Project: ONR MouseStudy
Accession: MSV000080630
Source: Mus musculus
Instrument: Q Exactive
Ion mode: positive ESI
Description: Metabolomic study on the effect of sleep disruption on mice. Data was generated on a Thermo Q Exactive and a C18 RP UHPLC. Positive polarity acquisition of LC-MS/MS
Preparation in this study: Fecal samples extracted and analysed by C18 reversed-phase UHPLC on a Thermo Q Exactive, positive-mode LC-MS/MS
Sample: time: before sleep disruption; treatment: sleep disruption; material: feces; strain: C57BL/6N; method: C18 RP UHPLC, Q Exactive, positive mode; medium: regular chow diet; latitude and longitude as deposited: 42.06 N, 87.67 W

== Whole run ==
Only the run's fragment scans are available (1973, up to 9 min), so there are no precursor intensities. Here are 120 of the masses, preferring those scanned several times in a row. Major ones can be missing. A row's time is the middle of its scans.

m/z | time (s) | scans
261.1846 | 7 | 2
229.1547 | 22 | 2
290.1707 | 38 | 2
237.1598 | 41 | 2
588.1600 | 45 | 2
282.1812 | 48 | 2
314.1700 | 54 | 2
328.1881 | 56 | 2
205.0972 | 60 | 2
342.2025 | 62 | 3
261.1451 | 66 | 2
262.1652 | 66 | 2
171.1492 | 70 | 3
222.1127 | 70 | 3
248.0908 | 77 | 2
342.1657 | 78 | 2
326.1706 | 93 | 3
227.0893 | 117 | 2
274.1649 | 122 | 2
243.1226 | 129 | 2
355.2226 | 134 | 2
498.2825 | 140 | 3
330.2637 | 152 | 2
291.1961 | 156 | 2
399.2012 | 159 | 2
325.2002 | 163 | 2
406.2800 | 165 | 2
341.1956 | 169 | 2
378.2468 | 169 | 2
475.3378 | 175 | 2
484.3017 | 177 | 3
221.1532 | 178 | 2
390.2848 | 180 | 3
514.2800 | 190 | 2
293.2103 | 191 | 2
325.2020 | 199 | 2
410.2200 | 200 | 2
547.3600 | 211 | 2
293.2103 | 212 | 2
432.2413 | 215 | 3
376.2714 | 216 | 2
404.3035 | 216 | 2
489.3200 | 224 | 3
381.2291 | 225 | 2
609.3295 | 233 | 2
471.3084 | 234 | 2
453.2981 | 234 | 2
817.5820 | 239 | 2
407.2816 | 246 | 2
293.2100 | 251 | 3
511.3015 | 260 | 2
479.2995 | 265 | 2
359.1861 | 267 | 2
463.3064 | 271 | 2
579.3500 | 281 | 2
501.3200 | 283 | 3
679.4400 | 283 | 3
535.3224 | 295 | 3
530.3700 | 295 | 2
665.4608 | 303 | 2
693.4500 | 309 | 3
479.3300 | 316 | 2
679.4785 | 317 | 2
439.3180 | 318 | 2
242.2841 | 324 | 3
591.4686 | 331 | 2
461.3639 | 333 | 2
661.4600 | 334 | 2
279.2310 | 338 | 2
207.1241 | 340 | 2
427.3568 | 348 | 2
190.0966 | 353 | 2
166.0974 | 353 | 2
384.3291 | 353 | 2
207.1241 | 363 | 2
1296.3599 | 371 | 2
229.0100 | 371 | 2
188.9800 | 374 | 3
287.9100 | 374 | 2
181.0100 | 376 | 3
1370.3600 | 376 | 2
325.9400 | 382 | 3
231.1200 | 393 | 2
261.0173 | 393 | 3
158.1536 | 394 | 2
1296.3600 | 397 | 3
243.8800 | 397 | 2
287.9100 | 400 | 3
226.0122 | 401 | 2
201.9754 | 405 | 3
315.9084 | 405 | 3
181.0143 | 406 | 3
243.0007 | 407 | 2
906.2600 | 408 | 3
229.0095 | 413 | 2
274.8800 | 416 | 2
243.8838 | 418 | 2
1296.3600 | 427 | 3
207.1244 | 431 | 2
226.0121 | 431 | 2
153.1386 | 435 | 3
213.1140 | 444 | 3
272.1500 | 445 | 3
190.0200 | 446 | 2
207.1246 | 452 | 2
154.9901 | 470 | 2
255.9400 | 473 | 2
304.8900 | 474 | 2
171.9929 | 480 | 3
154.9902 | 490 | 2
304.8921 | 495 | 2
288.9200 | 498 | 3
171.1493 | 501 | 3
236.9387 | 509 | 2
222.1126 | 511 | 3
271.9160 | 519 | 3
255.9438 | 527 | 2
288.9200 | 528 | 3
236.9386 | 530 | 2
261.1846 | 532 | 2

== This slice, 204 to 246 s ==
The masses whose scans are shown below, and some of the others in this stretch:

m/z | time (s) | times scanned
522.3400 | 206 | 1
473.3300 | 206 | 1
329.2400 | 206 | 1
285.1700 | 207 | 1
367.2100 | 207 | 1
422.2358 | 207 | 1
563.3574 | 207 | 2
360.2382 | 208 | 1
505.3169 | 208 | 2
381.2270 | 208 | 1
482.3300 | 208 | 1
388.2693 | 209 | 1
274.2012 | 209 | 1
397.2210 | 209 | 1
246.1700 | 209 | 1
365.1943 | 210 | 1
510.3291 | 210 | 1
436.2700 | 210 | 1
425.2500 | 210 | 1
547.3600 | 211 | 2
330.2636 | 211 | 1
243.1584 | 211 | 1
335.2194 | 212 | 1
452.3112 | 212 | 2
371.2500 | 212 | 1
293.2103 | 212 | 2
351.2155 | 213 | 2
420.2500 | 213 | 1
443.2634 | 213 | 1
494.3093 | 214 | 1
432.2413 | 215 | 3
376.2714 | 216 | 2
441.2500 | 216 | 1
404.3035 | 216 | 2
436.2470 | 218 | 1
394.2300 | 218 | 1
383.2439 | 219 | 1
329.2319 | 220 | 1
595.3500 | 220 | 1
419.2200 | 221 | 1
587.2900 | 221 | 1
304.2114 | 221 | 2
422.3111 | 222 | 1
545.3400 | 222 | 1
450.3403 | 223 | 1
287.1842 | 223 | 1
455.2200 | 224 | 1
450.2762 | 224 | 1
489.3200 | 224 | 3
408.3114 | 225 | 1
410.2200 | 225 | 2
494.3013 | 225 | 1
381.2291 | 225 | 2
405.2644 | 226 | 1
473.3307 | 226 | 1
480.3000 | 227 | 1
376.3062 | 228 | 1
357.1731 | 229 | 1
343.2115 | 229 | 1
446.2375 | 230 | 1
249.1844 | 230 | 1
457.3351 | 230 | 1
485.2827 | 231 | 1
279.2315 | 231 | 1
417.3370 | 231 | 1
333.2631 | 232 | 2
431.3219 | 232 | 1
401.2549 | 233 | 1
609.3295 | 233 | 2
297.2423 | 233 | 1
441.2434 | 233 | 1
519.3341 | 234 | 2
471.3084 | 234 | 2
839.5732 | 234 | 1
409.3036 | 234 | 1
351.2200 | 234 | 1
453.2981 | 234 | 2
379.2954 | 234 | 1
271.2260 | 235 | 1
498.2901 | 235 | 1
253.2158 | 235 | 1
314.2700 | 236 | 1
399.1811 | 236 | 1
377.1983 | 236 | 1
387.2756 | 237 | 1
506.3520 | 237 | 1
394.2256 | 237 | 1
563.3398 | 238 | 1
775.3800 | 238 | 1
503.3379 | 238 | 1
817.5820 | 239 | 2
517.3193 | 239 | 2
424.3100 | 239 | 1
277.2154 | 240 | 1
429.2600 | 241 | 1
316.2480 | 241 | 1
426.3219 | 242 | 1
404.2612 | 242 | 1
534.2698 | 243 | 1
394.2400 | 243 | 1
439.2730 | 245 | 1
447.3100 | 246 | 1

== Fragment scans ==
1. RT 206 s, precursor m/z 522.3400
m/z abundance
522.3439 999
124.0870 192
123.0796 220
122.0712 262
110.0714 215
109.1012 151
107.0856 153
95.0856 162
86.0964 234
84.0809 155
Tentative composition C29H48NO7+. This ion alone may not settle the call. Confidence 0.70.
Fragment ions:
- m/z 95.0856 C7H11+
- m/z 107.0856 C8H11+
- m/z 109.1012 C8H13+
- m/z 123.0796 C8H11O+
- m/z 522.3439 C29H48NO7+ precursor

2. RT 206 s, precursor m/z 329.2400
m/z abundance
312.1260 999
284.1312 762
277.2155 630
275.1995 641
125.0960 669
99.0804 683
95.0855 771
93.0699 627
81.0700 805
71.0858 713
By mass alone: 95.0855 C7H11+, 93.0699 C7H9+, 81.0700 C6H9+, 71.0858 C5H11+.

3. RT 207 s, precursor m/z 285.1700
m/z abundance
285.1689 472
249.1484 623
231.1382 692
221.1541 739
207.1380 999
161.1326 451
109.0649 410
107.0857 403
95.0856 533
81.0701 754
Precursor loses 2 H2O to 249.1484, 3 H2O to 231.1382, CH2O2 + H2O to 221.1541. By mass alone: 161.1326 C12H17+, 107.0857 C8H11+, 95.0856 C7H11+, 81.0701 C6H9+.

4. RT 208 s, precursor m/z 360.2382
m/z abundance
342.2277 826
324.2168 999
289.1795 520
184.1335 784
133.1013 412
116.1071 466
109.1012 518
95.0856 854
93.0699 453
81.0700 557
Tentative composition C18H34NO6+. Confidence 0.81.
Fragment ions:
- m/z 81.0700 C6H9+
- m/z 93.0699 C7H9+
- m/z 95.0856 C7H11+
- m/z 109.1012 C8H13+
- m/z 116.1071 C6H14NO+
- m/z 184.1335 C10H18NO2+
- m/z 289.1795 C18H25O3+
- m/z 324.2168 C18H30NO4+ (loss of 2 H2O)
- m/z 342.2277 C18H32NO5+ (loss of H2O)

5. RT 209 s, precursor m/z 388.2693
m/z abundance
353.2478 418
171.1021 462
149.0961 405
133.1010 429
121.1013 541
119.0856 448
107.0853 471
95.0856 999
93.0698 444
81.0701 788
Ion formula C20H38NO6+; adduct and structure open. Confidence 0.97.
Fragment ions:
- m/z 81.0701 C6H9+
- m/z 93.0698 C7H9+
- m/z 95.0856 C7H11+
- m/z 107.0853 C8H11+
- m/z 119.0856 C9H11+
- m/z 149.0961 C10H13O+
- m/z 171.1021 C9H15O3+

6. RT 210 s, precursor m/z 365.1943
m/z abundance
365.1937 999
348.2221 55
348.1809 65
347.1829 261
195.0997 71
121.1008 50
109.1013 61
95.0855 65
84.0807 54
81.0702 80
Precursor loses H2O to 347.1829. By mass alone: 109.1013 C8H13+, 95.0855 C7H11+, 84.0807 C5H10N+, 81.0702 C6H9+. Possible markers: 84.0807 (lysine or pipecolate immonium).

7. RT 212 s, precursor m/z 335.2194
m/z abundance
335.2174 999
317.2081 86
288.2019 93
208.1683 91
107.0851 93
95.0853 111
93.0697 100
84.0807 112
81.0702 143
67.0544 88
Tentative formulas, best first: C15H31N2O6+ 0.50. If right, neutral C15H30N2O6, [M+H]+. If C15H31N2O6+: assigned product ions: 317.2081 C15H29N2O5+, 208.1683 C13H22NO+, 107.0851 C8H11+, 95.0853 C7H11+, 93.0697 C7H9+, 84.0807 C5H10N+, 81.0702 C6H9+, 67.0544 C5H7+. Precursor loses H2O to 317.2081.

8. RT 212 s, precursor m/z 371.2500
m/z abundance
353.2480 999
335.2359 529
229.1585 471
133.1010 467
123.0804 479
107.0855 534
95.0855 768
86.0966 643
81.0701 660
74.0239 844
By mass alone: 107.0855 C8H11+, 95.0855 C7H11+, 86.0966 C5H12N+, 81.0701 C6H9+, 74.0239 C2H4NO2+. Possible markers: 86.0966 (leucine or isoleucine immonium).

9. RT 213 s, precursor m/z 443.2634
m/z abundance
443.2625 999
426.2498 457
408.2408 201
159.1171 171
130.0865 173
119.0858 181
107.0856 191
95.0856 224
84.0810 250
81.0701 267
By mass alone: 159.1171 C12H15+, 130.0865 C6H12NO2+, 119.0858 C9H11+, 107.0856 C8H11+, 95.0856 C7H11+, 84.0810 C5H10N+, 81.0701 C6H9+. Possible markers: 84.0810 (lysine or pipecolate immonium).

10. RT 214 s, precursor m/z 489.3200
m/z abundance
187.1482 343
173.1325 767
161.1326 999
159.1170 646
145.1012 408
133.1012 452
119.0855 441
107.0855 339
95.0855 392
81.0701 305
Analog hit: Arjungenin | CC1(C)CCC2(C(=O)O)CCC3(C)C(=CCC4C5(C)CC(O)C(O)C(C)(CO)C5CCC43C)C2C1O | [M+H-H2O]+ | delta +1.9793 | +O -CH2. That gives C29H45O6+. The scaffold is a hypothesis.
Fragment ions:
- m/z 95.0855 C7H11+
- m/z 119.0855 C9H11+
- m/z 145.1012 C11H13+
- m/z 159.1170 C12H15+
- m/z 161.1326 C12H17+
- m/z 173.1325 C13H17+
- m/z 187.1482 C14H19+

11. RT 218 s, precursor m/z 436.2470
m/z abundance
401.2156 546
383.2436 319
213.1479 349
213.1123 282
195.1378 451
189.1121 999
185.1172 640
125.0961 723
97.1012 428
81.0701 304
Tentative formulas, best first: C27H34NO4+ 0.42. By mass alone: 97.1012 C7H13+, 81.0701 C6H9+.

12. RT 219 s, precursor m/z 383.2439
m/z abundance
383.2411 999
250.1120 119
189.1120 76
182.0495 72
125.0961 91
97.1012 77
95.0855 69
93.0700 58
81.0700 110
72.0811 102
By mass alone: 97.1012 C7H13+, 95.0855 C7H11+, 93.0700 C7H9+, 81.0700 C6H9+, 72.0811 C4H10N+.

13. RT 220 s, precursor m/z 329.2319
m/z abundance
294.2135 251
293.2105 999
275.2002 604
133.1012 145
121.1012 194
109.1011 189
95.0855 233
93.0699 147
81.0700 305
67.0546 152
Ion formula C18H33O5+; adduct and structure open. Confidence 1.00. Likely class: Fatty Acyls.
Fragment ions:
- m/z 67.0546 C5H7+
- m/z 81.0700 C6H9+
- m/z 93.0699 C7H9+
- m/z 95.0855 C7H11+
- m/z 109.1011 C8H13+
- m/z 275.2002 C18H27O2+ (loss of 3 H2O)
- m/z 293.2105 C18H29O3+ (loss of 2 H2O)

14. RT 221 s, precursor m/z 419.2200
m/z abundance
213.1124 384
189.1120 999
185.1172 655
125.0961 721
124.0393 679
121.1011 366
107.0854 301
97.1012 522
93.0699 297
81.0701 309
Tentative formulas, best first: C19H35N2O6S+ 0.10. By mass alone: 107.0854 C8H11+, 97.1012 C7H13+, 93.0699 C7H9+, 81.0701 C6H9+.

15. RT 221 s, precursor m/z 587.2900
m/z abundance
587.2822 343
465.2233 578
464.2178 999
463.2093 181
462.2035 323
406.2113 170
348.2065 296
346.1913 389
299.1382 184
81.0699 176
Ion C33H39N4O6+, likely [M+H]+ of C33H38N4O6; structure open. Confidence 0.93.
Chance of each structure for C33H38N4O6 [M+H]+:
- C=CC1=C(C)C(Cc2[nH]c(C=c3[nH]c(=CC4=NC(=O)C(C)C4=CC)c(C)c3CCC(=O)O)c(CCC(=O)O)c2C)NC1=O 0.46
- none of these 0.54
Fragment ions:
- m/z 81.0699 C6H9+
- m/z 299.1382 C17H19N2O3+
- m/z 346.1913 C22H24N3O+
- m/z 348.2065 C22H26N3O+
- m/z 406.2113 C24H28N3O3+
- m/z 463.2093 C28H31O6+
- m/z 464.2178 C26H30N3O5+
- m/z 465.2233 C26H31N3O5+•
- m/z 587.2822 C33H39N4O6+ precursor

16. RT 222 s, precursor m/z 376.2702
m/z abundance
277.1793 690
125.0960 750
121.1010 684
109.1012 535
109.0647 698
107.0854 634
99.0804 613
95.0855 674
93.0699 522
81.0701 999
Ion C19H38NO6+, likely [M+NH4]+ of C19H34O6; structure open. Confidence 0.95.
Fragment ions:
- m/z 81.0701 C6H9+
- m/z 93.0699 C7H9+
- m/z 95.0855 C7H11+
- m/z 99.0804 C6H11O+
- m/z 107.0854 C8H11+
- m/z 109.0647 C7H9O+
- m/z 109.1012 C8H13+
- m/z 125.0960 C8H13O+
- m/z 277.1793 C17H25O3+

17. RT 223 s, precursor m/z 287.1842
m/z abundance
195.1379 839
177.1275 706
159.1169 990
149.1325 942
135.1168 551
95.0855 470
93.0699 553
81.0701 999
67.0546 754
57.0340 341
Ion formula C15H27O5+; adduct and structure open. Confidence 0.97.
Fragment ions:
- m/z 57.0340 C3H5O+
- m/z 67.0546 C5H7+
- m/z 81.0701 C6H9+
- m/z 93.0699 C7H9+
- m/z 95.0855 C7H11+
- m/z 135.1168 C10H15+
- m/z 149.1325 C11H17+
- m/z 159.1169 C12H15+
- m/z 177.1275 C12H17O+
- m/z 195.1379 C12H19O2+ (loss of C3H8O3)

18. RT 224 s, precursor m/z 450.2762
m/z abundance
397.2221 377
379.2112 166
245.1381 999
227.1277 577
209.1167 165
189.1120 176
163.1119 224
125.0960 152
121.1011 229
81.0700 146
By mass alone: 81.0700 C6H9+.

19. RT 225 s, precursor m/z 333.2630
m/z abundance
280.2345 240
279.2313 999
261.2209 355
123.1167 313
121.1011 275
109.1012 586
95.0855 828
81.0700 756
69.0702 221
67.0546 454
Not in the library, but it fragments like 13,14-dihydro Prostaglandin F1-alpha (CCCCCC(O)CCC1C(O)CC(O)C1CCCCCCC(=O)O) offset by -26.0157 = -C2H2. Ion C18H37O5+, neutral C18H36O5. Likely change: C2H2 fewer. The formula is firmer than the structure.
Fragment ions:
- m/z 67.0546 C5H7+
- m/z 69.0702 C5H9+
- m/z 81.0700 C6H9+
- m/z 95.0855 C7H11+
- m/z 109.1012 C8H13+
- m/z 123.1167 C9H15+
- m/z 261.2209 C18H29O+
- m/z 279.2313 C18H31O2+ (loss of 3 H2O)

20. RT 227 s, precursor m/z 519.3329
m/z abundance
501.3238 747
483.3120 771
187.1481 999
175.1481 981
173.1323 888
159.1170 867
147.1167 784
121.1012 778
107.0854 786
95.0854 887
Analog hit: 9-acetyl-17-hydroxy-10,14-dimethyl-20-oxahexacyclo[11.9.0.0<2,10>.0<4,9>.0<14, 19>.0<19,21>]docosane | CC(=O)C12CCCCC1CC1C3CC4OC45CC(O)CCC5(C)C3CCC12C | [M+H]+ | delta +132.0423 | +C5H8O4. Formula C30H46O7, [M+H]+. Treat the relationship as a lead only.
Fragment ions:
- m/z 95.0854 C7H11+
- m/z 107.0854 C8H11+
- m/z 147.1167 C11H15+
- m/z 159.1170 C12H15+
- m/z 173.1323 C13H17+
- m/z 175.1481 C13H19+
- m/z 187.1481 C14H19+
- m/z 483.3120 C30H43O5+ (loss of 2 H2O)
- m/z 501.3238 C30H45O6+ (loss of H2O)

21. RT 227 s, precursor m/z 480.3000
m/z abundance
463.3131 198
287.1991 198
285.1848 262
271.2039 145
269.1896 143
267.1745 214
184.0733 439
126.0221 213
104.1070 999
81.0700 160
By mass alone: 104.1070 C5H14NO+, 81.0700 C6H9+. Possible markers: 104.1070 (choline).

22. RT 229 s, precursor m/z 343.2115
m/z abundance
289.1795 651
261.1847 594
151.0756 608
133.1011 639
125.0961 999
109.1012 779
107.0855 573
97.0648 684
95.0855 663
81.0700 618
Ion C18H31O6+, likely [M+H]+ of C18H30O6; structure open. Confidence 0.81.
Fragment ions:
- m/z 81.0700 C6H9+
- m/z 95.0855 C7H11+
- m/z 97.0648 C6H9O+
- m/z 107.0855 C8H11+
- m/z 109.1012 C8H13+
- m/z 125.0961 C8H13O+
- m/z 151.0756 C9H11O2+
- m/z 261.1847 C17H25O2+
- m/z 289.1795 C18H25O3+ (loss of 3 H2O)

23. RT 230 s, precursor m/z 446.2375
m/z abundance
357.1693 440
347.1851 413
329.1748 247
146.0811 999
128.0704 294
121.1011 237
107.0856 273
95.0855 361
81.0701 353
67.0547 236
Tentative formulas, best first: C21H36NO9+ 0.53. If C21H36NO9+: fragment formulas: 357.1693 C21H25O5+, 347.1851 C20H27O5+, 329.1748 C20H25O4+, 107.0856 C8H11+, 95.0855 C7H11+, 81.0701 C6H9+, 67.0547 C5H7+.

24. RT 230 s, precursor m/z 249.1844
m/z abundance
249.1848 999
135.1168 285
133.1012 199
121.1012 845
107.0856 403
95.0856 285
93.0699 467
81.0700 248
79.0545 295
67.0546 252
Ion formula C16H25O2+; adduct and structure open. Confidence 1.00.
Fragment ions:
- m/z 67.0546 C5H7+
- m/z 79.0545 C6H7+
- m/z 81.0700 C6H9+
- m/z 93.0699 C7H9+
- m/z 95.0856 C7H11+
- m/z 107.0856 C8H11+
- m/z 135.1168 C10H15+
- m/z 249.1848 C16H25O2+ precursor

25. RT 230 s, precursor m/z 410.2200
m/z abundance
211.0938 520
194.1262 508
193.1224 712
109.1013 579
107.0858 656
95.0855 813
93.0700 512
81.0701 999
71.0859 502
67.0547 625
Tentative composition C18H36NO7S+. Confidence 0.78.
Fragment ions:
- m/z 67.0547 C5H7+
- m/z 71.0859 C5H11+
- m/z 81.0701 C6H9+
- m/z 93.0700 C7H9+
- m/z 95.0855 C7H11+
- m/z 107.0858 C8H11+
- m/z 109.1013 C8H13+
- m/z 193.1224 C12H17O2+

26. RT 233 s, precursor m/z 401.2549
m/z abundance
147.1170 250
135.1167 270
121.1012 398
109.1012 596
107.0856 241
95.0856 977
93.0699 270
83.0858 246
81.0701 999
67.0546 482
Ion C21H37O7+, likely [M+H]+ of C21H36O7; structure open. Confidence 0.72.
Fragment ions:
- m/z 67.0546 C5H7+
- m/z 81.0701 C6H9+
- m/z 83.0858 C6H11+
- m/z 93.0699 C7H9+
- m/z 95.0856 C7H11+
- m/z 107.0856 C8H11+
- m/z 109.1012 C8H13+
- m/z 135.1167 C10H15+
- m/z 147.1170 C11H15+

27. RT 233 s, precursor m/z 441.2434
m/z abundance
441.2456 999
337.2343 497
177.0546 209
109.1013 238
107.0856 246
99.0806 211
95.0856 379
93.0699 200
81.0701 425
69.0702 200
Tentative formulas, best first: C18H37N2O10+ 0.11. By mass alone: 109.1013 C8H13+, 107.0856 C8H11+, 95.0856 C7H11+, 93.0699 C7H9+, 81.0701 C6H9+, 69.0702 C5H9+.

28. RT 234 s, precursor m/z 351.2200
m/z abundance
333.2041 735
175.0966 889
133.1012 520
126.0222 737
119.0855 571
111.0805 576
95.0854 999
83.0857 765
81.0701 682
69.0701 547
By mass alone: 119.0855 C9H11+, 95.0854 C7H11+, 83.0857 C6H11+, 81.0701 C6H9+, 69.0701 C5H9+.

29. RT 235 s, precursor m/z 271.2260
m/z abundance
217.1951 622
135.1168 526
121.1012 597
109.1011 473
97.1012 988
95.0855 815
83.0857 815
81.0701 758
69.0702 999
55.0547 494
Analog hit: FA 16:1 | [M+H]+ | delta +15.9949 | +O. Ion C16H31O3+, neutral C16H30O3. Probably an extra oxygen (hydroxylated or oxidized form); the site is not known. The link is tentative.
Fragment ions:
- m/z 55.0547 C4H7+
- m/z 69.0702 C5H9+
- m/z 81.0701 C6H9+
- m/z 83.0857 C6H11+
- m/z 95.0855 C7H11+
- m/z 97.1012 C7H13+
- m/z 109.1011 C8H13+
- m/z 135.1168 C10H15+

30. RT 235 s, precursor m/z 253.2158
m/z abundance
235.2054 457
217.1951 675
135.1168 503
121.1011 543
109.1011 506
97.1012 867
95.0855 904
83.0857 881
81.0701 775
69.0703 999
Elutes with scan 29, and together they fit one molecule, C16H30O3, as [M+H]+ there and [M+H-H2O]+ here. So this ion is probably C16H29O2+.
Fragment ions:
- m/z 69.0703 C5H9+
- m/z 81.0701 C6H9+
- m/z 83.0857 C6H11+
- m/z 95.0855 C7H11+
- m/z 97.1012 C7H13+
- m/z 109.1011 C8H13+
- m/z 135.1168 C10H15+
- m/z 217.1951 C16H25+ (loss of 2 H2O)
- m/z 235.2054 C16H27O+ (loss of H2O)

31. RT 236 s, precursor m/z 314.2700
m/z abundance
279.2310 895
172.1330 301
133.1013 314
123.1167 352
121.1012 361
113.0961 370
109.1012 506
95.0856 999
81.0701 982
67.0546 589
Ion formula C18H36NO3+; adduct and structure open. Confidence 1.00.
Fragment ions:
- m/z 67.0546 C5H7+
- m/z 81.0701 C6H9+
- m/z 95.0856 C7H11+
- m/z 109.1012 C8H13+
- m/z 113.0961 C7H13O+
- m/z 123.1167 C9H15+
- m/z 172.1330 C9H18NO2+
- m/z 279.2310 C18H31O2+ (loss of H2O + NH3)

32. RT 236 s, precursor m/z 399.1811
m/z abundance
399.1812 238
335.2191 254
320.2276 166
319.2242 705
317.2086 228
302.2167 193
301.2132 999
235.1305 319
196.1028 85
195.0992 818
Ion C18H32NaO6S+, likely [M+Na]+ of C18H32O6S; structure open. Confidence 0.95.
Fragment ions:
- m/z 195.0992 C9H16NaO3+
- m/z 235.1305 C12H20NaO3+
- m/z 301.2132 C18H30NaO2+ (loss of H2O4S)
- m/z 317.2086 C18H30NaO3+ (loss of H2O3S)
- m/z 319.2242 C18H32NaO3+ (loss of SO3)
- m/z 335.2191 C18H32NaO4+ (loss of O2S)
- m/z 399.1812 C18H32NaO6S+ precursor

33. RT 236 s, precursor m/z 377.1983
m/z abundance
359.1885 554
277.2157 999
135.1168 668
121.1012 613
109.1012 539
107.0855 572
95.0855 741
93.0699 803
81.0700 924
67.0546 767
Elutes with scan 32, and together they fit one molecule, C18H32O6S, as [M+Na]+ there and [M+H]+ here. That would make the ion C18H33O6S+.
Fragment ions:
- m/z 67.0546 C5H7+
- m/z 81.0700 C6H9+
- m/z 93.0699 C7H9+
- m/z 95.0855 C7H11+
- m/z 107.0855 C8H11+
- m/z 109.1012 C8H13+
- m/z 135.1168 C10H15+
- m/z 277.2157 C18H29O2+
- m/z 359.1885 C18H31O5S+ (loss of H2O)

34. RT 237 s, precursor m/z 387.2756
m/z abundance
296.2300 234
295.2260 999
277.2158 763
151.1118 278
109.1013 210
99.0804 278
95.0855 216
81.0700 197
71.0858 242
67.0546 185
Ion C21H39O6+, likely [M+H]+ of C21H38O6; structure open. Confidence 0.94.
Fragment ions:
- m/z 67.0546 C5H7+
- m/z 71.0858 C5H11+
- m/z 81.0700 C6H9+
- m/z 95.0855 C7H11+
- m/z 99.0804 C6H11O+
- m/z 109.1013 C8H13+
- m/z 151.1118 C10H15O+
- m/z 277.2158 C18H29O2+
- m/z 295.2260 C18H31O3+ (loss of C3H8O3)

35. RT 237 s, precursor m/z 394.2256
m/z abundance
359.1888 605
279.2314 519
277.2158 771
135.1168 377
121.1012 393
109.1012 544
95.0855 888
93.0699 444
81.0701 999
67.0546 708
Appears at about the same time as scan 32, and together they fit one molecule, C18H32O6S, as [M+Na]+ there and [M+NH4]+ here. That would make the ion C18H36NO6S+.
Fragment ions:
- m/z 67.0546 C5H7+
- m/z 81.0701 C6H9+
- m/z 93.0699 C7H9+
- m/z 95.0855 C7H11+
- m/z 109.1012 C8H13+
- m/z 135.1168 C10H15+
- m/z 359.1888 C18H31O5S+ (loss of H2O + NH3)

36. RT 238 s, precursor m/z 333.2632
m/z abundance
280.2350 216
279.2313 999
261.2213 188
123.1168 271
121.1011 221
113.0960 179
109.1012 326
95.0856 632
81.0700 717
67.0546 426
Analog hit: 13,14-dihydro Prostaglandin F1-alpha | CCCCCC(O)CCC1C(O)CC(O)C1CCCCCCC(=O)O | [M+H]+ | delta -26.0157 | -C2H2. Formula C18H36O5, [M+H]+. Reads as C2H2 fewer. The scaffold is a hypothesis.
Fragment ions:
- m/z 67.0546 C5H7+
- m/z 81.0700 C6H9+
- m/z 95.0856 C7H11+
- m/z 109.1012 C8H13+
- m/z 123.1168 C9H15+
- m/z 261.2213 C18H29O+
- m/z 279.2313 C18H31O2+ (loss of 3 H2O)

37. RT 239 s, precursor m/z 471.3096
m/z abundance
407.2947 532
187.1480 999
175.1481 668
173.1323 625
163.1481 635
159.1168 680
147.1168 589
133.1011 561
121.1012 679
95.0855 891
Ion C29H43O5+, likely [M+H]+ of C29H42O5; structure open. Confidence 0.84.
Fragment ions:
- m/z 95.0855 C7H11+
- m/z 147.1168 C11H15+
- m/z 159.1168 C12H15+
- m/z 163.1481 C12H19+
- m/z 173.1323 C13H17+
- m/z 175.1481 C13H19+
- m/z 187.1480 C14H19+
- m/z 407.2947 C28H39O2+ (loss of CH2O2 + H2O)

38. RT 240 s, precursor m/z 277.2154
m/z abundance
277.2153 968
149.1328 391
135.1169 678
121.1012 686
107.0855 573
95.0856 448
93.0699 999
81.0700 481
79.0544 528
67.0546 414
Ion formula C18H29O2+; adduct and structure open. Confidence 1.00. Likely class: Fatty Acyls.
Fragment ions:
- m/z 67.0546 C5H7+
- m/z 79.0544 C6H7+
- m/z 81.0700 C6H9+
- m/z 93.0699 C7H9+
- m/z 95.0856 C7H11+
- m/z 107.0855 C8H11+
- m/z 135.1169 C10H15+
- m/z 149.1328 C11H17+
- m/z 277.2153 C18H29O2+ precursor

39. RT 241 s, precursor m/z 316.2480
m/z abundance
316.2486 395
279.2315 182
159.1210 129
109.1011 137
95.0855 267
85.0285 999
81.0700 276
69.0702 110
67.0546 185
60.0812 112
Fragments are those of a acylcarnitine. Mass fits CAR 10:0, C17H33NO4, as [M+H]+.
Fragment ions:
- m/z 60.0812 C3H10N+
- m/z 67.0546 C5H7+
- m/z 69.0702 C5H9+
- m/z 81.0700 C6H9+
- m/z 85.0285 C4H5O2+
- m/z 95.0855 C7H11+
- m/z 109.1011 C8H13+
- m/z 316.2486 C17H34NO4+ precursor

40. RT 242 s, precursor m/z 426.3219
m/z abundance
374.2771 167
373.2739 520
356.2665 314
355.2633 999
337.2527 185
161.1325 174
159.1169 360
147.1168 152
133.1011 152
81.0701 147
[M+NH4]+ of C24H40O5. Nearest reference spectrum cholic acid, CC(CCC(=O)O)C1CCC2C3C(O)CC4CC(O)CCC4(C)C3CC(O)C12C; the fit is partial, so an isomer is as likely.
Fragment ions:
- m/z 81.0701 C6H9+
- m/z 147.1168 C11H15+
- m/z 159.1169 C12H15+
- m/z 161.1325 C12H17+
- m/z 337.2527 C24H33O+
- m/z 355.2633 C24H35O2+
- m/z 373.2739 C24H37O3+ (loss of 2 H2O + NH3)

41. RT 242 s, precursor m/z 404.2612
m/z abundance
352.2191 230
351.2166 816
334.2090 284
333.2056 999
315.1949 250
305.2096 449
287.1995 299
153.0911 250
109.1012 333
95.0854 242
Ion C20H38NO7+, likely [M+NH4]+ of C20H34O7; structure open. Confidence 0.94.
Fragment ions:
- m/z 95.0854 C7H11+
- m/z 109.1012 C8H13+
- m/z 153.0911 C9H13O2+
- m/z 287.1995 C19H27O2+
- m/z 305.2096 C19H29O3+
- m/z 315.1949 C20H27O3+
- m/z 333.2056 C20H29O4+
- m/z 351.2166 C20H31O5+ (loss of 2 H2O + NH3)

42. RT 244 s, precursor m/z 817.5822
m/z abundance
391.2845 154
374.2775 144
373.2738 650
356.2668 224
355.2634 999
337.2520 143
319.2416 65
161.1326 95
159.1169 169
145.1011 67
Elutes with scan 40, and together they fit one molecule, C24H40O5, as [M+NH4]+ there and [2M+H]+ here. That would make the ion C48H81O10+.
Fragment ions:
- m/z 145.1011 C11H13+
- m/z 159.1169 C12H15+
- m/z 161.1326 C12H17+
- m/z 319.2416 C24H31+
- m/z 337.2520 C24H33O+
- m/z 355.2634 C24H35O2+
- m/z 373.2738 C24H37O3+
- m/z 391.2845 C24H39O4+

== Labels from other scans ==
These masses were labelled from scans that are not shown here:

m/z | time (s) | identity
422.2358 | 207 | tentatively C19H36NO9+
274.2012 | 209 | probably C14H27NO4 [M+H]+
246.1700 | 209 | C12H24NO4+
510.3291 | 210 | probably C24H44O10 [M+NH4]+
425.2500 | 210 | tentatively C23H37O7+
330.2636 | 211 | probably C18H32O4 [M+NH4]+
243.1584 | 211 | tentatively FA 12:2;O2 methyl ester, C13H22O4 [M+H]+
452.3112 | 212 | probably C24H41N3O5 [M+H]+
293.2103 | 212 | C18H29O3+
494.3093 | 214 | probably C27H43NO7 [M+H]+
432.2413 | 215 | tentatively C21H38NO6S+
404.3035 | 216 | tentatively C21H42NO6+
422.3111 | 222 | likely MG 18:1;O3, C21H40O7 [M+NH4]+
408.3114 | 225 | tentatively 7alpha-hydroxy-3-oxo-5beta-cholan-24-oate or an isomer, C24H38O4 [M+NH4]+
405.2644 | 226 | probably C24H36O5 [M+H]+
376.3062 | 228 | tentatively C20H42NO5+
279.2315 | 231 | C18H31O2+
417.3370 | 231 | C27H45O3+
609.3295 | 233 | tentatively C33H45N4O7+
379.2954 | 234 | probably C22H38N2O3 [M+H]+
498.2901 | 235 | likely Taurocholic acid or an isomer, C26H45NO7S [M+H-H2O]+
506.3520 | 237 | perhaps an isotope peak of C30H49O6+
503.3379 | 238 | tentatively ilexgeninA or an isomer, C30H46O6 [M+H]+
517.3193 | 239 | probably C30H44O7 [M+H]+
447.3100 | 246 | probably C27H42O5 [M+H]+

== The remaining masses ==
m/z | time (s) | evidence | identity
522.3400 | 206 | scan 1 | tentatively C29H48NO7+
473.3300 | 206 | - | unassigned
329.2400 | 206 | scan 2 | unassigned
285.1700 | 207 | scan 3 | unassigned
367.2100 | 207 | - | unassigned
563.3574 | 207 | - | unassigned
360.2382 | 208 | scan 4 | tentatively C18H34NO6+
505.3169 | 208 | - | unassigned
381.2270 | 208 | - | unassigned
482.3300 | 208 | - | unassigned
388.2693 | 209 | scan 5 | C20H38NO6+
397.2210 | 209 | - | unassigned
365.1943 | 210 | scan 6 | unassigned
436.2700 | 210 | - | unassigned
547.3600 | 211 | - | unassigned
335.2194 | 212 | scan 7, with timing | probably [M+Na]+ of the molecule that gives 330.2636 (C18H32O4)
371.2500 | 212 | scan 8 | unassigned
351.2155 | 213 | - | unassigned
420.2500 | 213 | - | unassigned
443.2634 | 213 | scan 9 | unassigned
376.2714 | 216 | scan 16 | probably C19H34O6 [M+NH4]+
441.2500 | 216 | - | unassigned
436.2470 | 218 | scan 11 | unassigned
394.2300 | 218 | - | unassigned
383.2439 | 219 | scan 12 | unassigned
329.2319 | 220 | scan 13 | C18H33O5+
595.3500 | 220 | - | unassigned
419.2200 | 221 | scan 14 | unassigned
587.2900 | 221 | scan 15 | probably C33H38N4O6 [M+H]+
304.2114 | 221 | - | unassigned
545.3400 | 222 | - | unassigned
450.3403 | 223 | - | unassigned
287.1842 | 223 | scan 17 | C15H27O5+
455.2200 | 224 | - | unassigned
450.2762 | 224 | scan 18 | unassigned
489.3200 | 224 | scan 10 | C29H45O6+
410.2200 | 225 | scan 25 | tentatively C18H36NO7S+
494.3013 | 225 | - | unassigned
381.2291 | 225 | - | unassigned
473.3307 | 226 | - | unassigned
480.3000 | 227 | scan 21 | unassigned
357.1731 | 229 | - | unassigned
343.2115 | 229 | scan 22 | probably C18H30O6 [M+H]+
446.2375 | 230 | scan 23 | unassigned
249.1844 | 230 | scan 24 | C16H25O2+
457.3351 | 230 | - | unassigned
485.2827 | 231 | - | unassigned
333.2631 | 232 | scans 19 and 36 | probably C18H36O5 [M+H]+
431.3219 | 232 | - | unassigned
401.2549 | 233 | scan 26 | probably C21H36O7 [M+H]+
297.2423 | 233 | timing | probably [M+H-2H2O]+ of the molecule that gives 333.2631 (C18H36O5)
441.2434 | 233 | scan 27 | unassigned
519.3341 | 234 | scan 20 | probably C30H46O7 [M+H]+
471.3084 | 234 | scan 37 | probably C29H42O5 [M+H]+
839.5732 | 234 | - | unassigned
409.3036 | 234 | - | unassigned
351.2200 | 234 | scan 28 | unassigned
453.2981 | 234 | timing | probably [M+H-H2O]+ of the molecule that gives 471.3084 (C29H42O5)
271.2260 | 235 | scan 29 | probably C16H30O3 [M+H]+
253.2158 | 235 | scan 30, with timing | probably [M+H-H2O]+ of the molecule that gives 271.2260 (C16H30O3)
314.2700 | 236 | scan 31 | C18H36NO3+
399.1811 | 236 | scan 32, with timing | probably [M+Na]+ of the molecule that gives 394.2256 (C18H32O6S)
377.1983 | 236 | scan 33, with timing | probably [M+H]+ of the molecule that gives 394.2256 (C18H32O6S)
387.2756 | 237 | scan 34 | probably C21H38O6 [M+H]+
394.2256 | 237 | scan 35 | probably C18H32O6S [M+NH4]+
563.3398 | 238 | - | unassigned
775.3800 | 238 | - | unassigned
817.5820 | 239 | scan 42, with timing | probably [2M+H]+ of the molecule that gives 426.3219 (tentatively cholic acid or an isomer)
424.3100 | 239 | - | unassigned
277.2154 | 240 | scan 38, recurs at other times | C18H29O2+ (perhaps background, or a peak's tail)
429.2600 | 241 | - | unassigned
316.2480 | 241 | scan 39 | CAR 10:0, C17H33NO4 [M+H]+
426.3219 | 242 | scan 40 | tentatively cholic acid or an isomer, C24H40O5 [M+NH4]+
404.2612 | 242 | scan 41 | probably C20H34O7 [M+NH4]+
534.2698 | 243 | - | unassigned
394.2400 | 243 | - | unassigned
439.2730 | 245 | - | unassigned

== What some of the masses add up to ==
- At 211 s, 2 masses probably come from one molecule, C18H32O4: 330.2636 [M+NH4]+ and 335.2194 [M+Na]+.
- At 232 s, 2 masses probably come from one molecule, C18H36O5: 333.2631 [M+H]+ and 297.2423 [M+H-2H2O]+.
- At 234 s, 2 masses probably come from one molecule, C29H42O5: 471.3084 [M+H]+ and 453.2981 [M+H-H2O]+.
- At 235 s, 2 masses probably come from one molecule, C16H30O3: 271.2260 [M+H]+ and 253.2158 [M+H-H2O]+.
- At 237 s, 3 masses probably come from one molecule, C18H32O6S: 394.2256 [M+NH4]+, 377.1983 [M+H]+ and 399.1811 [M+Na]+.
- At 242 s, 2 masses probably come from one molecule, tentatively cholic acid or an isomer (C24H40O5): 426.3219 [M+NH4]+ and 817.5820 [2M+H]+.